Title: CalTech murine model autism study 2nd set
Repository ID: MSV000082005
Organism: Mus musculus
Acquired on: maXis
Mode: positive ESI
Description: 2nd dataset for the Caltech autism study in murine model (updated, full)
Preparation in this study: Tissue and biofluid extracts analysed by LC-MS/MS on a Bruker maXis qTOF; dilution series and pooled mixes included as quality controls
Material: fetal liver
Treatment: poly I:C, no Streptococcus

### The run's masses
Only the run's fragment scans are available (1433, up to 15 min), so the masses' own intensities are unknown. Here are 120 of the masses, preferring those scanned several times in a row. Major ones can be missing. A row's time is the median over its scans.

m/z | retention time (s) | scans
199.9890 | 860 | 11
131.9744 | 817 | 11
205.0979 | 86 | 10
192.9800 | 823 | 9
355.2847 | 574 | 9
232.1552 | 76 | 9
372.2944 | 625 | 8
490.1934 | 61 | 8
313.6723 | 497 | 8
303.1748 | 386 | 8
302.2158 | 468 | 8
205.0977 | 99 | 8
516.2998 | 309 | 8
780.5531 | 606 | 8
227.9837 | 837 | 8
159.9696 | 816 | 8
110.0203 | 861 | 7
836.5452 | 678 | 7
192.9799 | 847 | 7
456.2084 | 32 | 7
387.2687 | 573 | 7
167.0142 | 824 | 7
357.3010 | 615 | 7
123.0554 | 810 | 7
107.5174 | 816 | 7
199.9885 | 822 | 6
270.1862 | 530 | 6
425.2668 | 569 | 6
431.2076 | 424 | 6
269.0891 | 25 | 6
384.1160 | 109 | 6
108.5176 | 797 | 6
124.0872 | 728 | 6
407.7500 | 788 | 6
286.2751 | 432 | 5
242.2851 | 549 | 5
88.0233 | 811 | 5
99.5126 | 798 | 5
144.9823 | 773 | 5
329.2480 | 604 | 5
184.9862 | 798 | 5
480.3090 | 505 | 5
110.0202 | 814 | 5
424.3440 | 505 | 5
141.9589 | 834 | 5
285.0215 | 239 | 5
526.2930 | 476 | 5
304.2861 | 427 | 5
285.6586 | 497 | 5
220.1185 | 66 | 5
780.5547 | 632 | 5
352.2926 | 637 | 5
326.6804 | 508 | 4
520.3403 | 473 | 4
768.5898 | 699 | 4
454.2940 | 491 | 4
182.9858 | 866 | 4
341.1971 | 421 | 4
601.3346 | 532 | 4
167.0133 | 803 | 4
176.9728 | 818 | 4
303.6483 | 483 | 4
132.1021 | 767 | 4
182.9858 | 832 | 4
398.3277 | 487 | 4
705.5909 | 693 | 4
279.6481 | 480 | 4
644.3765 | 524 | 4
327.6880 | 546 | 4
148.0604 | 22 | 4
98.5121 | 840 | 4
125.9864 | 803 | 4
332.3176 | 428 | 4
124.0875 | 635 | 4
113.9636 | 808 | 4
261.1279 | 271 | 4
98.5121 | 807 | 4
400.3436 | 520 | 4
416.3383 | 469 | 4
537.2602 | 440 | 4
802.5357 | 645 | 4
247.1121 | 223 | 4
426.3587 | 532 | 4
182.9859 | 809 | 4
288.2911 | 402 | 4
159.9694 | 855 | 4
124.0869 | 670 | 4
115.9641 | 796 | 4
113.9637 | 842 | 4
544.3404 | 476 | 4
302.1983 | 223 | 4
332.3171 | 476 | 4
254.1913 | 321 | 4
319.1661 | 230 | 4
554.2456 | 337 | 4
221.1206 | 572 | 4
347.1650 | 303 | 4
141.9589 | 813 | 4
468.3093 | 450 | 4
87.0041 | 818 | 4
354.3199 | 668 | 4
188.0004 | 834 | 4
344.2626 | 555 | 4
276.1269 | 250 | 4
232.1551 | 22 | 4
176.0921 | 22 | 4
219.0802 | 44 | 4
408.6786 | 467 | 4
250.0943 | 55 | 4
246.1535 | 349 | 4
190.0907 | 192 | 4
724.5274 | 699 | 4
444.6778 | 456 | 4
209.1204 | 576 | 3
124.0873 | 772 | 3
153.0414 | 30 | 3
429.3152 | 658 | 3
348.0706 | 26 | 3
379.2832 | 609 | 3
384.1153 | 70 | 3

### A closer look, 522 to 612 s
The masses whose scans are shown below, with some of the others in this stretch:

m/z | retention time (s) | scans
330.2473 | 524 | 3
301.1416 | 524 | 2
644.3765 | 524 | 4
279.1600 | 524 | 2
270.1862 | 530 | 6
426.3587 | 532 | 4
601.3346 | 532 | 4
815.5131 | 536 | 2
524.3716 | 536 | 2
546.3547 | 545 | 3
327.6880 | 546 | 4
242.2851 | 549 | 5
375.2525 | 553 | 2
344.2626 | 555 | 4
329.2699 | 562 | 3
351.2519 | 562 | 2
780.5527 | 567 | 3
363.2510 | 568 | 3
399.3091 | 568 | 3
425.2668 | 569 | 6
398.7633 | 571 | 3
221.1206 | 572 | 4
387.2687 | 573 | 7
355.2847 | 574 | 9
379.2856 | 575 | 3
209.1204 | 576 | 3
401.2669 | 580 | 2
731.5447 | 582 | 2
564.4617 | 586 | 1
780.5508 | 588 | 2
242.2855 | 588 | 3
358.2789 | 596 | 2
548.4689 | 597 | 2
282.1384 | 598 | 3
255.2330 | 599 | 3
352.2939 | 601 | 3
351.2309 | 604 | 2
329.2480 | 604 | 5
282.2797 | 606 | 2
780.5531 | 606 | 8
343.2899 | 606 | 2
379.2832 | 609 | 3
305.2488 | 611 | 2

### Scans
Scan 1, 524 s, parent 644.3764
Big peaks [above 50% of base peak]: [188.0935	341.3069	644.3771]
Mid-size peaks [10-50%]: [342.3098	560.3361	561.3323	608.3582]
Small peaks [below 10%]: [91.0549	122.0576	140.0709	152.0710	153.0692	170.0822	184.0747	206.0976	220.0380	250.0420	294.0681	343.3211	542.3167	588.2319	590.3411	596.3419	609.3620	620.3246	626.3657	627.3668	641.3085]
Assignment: Ion C29H59NO12P+, likely [M+H]+ of C29H58NO12P; structure open. Class: Glycerophospholipids.
Chance of each structure for C29H58NO12P [M+H]+:
CCCCCCCCCCCCCCCCCC(=O)OCC(O)COP(=O)(O)OCCNCC1(O)OCC(O)C(O)C1O (17%)
CCCCCCCCCCCCCCCCCC(=O)OC(CO)COP(=O)(O)OCCNCC1(O)OCC(O)C(O)C1O (17%)
other (66%)

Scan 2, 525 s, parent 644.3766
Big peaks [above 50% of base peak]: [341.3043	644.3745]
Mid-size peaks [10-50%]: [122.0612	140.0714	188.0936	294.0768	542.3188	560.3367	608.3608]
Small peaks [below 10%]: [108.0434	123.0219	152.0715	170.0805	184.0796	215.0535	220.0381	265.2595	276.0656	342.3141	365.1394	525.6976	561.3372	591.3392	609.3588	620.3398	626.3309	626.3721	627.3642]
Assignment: Ion C29H59NO12P+, likely [M+H]+ of C29H58NO12P; structure open. Class: Glycerophospholipids.
Chance of each structure for C29H58NO12P [M+H]+:
CCCCCCCCCCCCCCCCCC(=O)OCC(O)COP(=O)(O)OCCNCC1(O)OCC(O)C(O)C1O (16%)
CCCCCCCCCCCCCCCCCC(=O)OC(CO)COP(=O)(O)OCCNCC1(O)OCC(O)C(O)C1O (16%)
other (68%)

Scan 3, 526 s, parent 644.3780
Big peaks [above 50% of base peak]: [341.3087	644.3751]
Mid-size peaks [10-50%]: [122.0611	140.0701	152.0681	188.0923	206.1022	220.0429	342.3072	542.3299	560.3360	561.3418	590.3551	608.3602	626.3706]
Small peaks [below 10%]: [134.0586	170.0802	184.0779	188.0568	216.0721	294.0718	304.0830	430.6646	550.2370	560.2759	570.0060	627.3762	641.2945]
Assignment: Ion C29H59NO12P+, likely [M+H]+ of C29H58NO12P; structure open. Class: Glycerophospholipids.
Chance of each structure for C29H58NO12P [M+H]+:
CCCCCCCCCCCCCCCCCC(=O)OCC(O)COP(=O)(O)OCCNCC1(O)OCC(O)C(O)C1O (16%)
CCCCCCCCCCCCCCCCCC(=O)OC(CO)COP(=O)(O)OCCNCC1(O)OCC(O)C(O)C1O (16%)
other (68%)

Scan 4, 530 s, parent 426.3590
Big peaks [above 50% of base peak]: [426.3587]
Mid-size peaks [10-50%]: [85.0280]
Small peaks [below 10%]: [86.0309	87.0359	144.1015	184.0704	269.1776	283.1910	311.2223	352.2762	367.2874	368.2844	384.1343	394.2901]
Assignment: CAR 18:1, C25H47NO4, [M+H]+; acylcarnitine by its class-specific fragments.

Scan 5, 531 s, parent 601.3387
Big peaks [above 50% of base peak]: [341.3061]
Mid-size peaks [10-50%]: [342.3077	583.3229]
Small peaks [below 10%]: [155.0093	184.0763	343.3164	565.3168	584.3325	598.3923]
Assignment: [M+H]+ of LPI 18:0, C27H53O12P.

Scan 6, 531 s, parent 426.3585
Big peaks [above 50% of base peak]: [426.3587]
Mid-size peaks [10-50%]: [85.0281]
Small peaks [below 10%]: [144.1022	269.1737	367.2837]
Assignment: Ion formula C25H48NO4+; adduct and structure open. Class: Fatty Acyls.

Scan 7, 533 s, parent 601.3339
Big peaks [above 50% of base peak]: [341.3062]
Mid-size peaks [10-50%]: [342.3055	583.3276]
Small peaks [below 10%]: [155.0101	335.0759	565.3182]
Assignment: [M+H]+ of LPI 18:0, C27H53O12P.

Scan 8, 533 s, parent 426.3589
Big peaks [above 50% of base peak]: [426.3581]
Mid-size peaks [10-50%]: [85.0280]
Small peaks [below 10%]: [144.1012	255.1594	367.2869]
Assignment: Ion formula C25H48NO4+; adduct and structure open. Class: Fatty Acyls.

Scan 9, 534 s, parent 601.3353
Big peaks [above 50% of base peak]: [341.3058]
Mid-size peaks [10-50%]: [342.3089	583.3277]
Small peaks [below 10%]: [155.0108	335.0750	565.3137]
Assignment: [M+H]+ of LPI 18:0, C27H53O12P.

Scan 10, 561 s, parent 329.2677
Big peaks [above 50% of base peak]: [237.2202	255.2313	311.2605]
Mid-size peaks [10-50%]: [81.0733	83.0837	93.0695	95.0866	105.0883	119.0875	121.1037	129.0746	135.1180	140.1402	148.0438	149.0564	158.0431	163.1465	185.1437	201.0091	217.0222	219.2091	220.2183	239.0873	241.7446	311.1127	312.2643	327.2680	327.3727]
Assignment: Tentative composition C19H37O4+.

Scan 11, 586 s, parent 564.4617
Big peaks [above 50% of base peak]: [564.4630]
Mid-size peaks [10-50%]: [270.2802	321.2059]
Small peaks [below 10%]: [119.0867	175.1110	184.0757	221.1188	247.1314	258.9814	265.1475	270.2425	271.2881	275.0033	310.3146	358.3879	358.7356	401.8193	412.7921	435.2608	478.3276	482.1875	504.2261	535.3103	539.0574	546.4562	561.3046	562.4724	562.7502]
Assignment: Tentative formulas, best first: C34H62NO5+, score 0.53. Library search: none.

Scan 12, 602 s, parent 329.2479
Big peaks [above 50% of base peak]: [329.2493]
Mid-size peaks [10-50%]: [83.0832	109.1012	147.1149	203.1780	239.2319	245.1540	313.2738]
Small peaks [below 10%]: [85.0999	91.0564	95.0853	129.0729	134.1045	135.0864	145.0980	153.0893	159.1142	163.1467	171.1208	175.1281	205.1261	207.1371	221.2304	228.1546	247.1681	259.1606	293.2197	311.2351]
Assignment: Losses from the precursor: H2O to 311.2351. Ion formula C22H33O2+; adduct and structure open.

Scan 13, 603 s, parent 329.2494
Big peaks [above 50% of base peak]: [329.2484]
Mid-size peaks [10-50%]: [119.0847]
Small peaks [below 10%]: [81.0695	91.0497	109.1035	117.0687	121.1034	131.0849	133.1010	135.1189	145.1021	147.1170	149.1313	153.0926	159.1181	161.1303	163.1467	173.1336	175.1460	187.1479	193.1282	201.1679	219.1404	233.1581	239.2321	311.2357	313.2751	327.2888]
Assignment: Ion formula C22H33O2+; adduct and structure open. This scan alone may not settle the call.

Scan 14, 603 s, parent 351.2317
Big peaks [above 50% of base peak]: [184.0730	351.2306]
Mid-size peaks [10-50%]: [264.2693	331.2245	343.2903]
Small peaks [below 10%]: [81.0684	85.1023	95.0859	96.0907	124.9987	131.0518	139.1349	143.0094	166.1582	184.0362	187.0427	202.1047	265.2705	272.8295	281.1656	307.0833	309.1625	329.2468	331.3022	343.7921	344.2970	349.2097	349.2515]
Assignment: Losses from the precursor: HF to 331.2245. Small ions: 166.1582 C11H20N+, 95.0859 C7H11+. Formula: undetermined. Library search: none.

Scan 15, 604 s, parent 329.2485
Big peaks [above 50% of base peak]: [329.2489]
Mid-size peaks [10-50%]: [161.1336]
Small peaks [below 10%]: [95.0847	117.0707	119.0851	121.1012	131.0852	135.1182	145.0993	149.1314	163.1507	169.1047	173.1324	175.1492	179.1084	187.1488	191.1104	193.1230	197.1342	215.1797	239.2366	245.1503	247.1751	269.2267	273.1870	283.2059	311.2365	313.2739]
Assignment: Losses from the precursor: H2O to 311.2365, C2H6O to 283.2059, C2H4O2 to 269.2267. Ion formula C22H33O2+; adduct and structure open.

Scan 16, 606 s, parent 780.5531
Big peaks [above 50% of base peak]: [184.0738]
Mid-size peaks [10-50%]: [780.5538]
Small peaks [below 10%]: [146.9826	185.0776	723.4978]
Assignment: Tentative composition C42H80NNaO8P+. Class: Glycerophospholipids.

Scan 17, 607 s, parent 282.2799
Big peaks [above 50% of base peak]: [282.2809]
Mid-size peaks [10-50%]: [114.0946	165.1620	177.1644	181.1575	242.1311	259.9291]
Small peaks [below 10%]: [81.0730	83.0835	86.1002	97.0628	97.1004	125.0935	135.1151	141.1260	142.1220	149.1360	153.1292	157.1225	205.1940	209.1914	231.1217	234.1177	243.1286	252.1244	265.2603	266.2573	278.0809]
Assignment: Tentative composition C18H36NO+.

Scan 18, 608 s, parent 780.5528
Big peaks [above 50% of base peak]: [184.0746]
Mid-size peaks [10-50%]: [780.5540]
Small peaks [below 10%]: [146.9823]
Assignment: Tentative composition C42H80NNaO8P+. Class: Glycerophospholipids.

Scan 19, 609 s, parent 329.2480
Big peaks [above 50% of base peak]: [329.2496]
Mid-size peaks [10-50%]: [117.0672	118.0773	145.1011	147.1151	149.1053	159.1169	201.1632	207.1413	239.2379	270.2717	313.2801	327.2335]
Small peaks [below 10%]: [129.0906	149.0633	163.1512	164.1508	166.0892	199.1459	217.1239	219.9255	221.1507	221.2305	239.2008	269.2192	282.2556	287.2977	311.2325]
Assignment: Ion formula C22H33O2+; adduct and structure open.

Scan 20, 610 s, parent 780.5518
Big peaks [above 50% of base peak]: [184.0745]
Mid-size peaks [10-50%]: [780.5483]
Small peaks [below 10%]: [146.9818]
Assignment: Tentative composition C42H80NNaO8P+. Class: Glycerophospholipids.

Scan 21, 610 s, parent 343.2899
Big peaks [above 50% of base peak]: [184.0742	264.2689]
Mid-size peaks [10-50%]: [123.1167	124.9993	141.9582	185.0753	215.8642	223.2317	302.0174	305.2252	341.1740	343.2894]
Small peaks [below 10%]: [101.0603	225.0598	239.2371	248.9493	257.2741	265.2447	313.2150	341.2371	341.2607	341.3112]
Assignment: Small ions: 123.1167 C9H15+, 101.0603 C5H9O2+. Formula: undetermined. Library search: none.

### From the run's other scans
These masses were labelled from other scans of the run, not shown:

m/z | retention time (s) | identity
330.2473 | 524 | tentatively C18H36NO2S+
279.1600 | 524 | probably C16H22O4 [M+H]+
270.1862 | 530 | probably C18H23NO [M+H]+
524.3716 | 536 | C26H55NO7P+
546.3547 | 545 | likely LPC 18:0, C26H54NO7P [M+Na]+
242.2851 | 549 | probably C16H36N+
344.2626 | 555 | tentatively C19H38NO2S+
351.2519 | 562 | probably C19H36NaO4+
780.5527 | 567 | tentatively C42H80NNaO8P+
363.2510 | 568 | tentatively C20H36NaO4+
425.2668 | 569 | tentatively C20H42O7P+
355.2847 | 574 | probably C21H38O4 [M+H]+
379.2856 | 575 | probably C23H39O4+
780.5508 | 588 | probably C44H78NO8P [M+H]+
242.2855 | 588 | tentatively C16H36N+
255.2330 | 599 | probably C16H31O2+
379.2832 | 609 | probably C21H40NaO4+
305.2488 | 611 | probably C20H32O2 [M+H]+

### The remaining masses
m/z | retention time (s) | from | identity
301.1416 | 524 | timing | probably [M+Na]+ of the molecule that gives 279.1600 (C16H22O4)
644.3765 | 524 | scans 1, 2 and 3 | probably C29H58NO12P [M+H]+
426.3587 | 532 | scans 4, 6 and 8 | CAR 18:1, C25H47NO4 [M+H]+
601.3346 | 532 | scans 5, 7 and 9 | LPI 18:0, C27H53O12P [M+H]+
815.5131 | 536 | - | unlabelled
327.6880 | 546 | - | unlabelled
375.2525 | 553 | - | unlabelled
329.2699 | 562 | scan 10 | tentatively C19H37O4+
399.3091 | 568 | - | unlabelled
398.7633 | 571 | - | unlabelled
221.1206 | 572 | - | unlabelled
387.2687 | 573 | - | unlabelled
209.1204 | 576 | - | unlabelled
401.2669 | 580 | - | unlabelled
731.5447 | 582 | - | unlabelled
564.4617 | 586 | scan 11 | unlabelled
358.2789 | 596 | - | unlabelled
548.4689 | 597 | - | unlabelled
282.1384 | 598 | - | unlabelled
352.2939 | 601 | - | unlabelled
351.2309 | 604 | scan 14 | unlabelled
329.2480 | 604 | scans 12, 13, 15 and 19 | probably C22H33O2+
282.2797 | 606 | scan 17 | tentatively C18H36NO+
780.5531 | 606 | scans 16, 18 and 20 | tentatively C42H80NNaO8P+
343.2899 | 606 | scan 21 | unlabelled

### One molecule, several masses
- At 524 s, 2 masses probably come from one molecule, C16H22O4: 279.1600 [M+H]+ and 301.1416 [M+Na]+.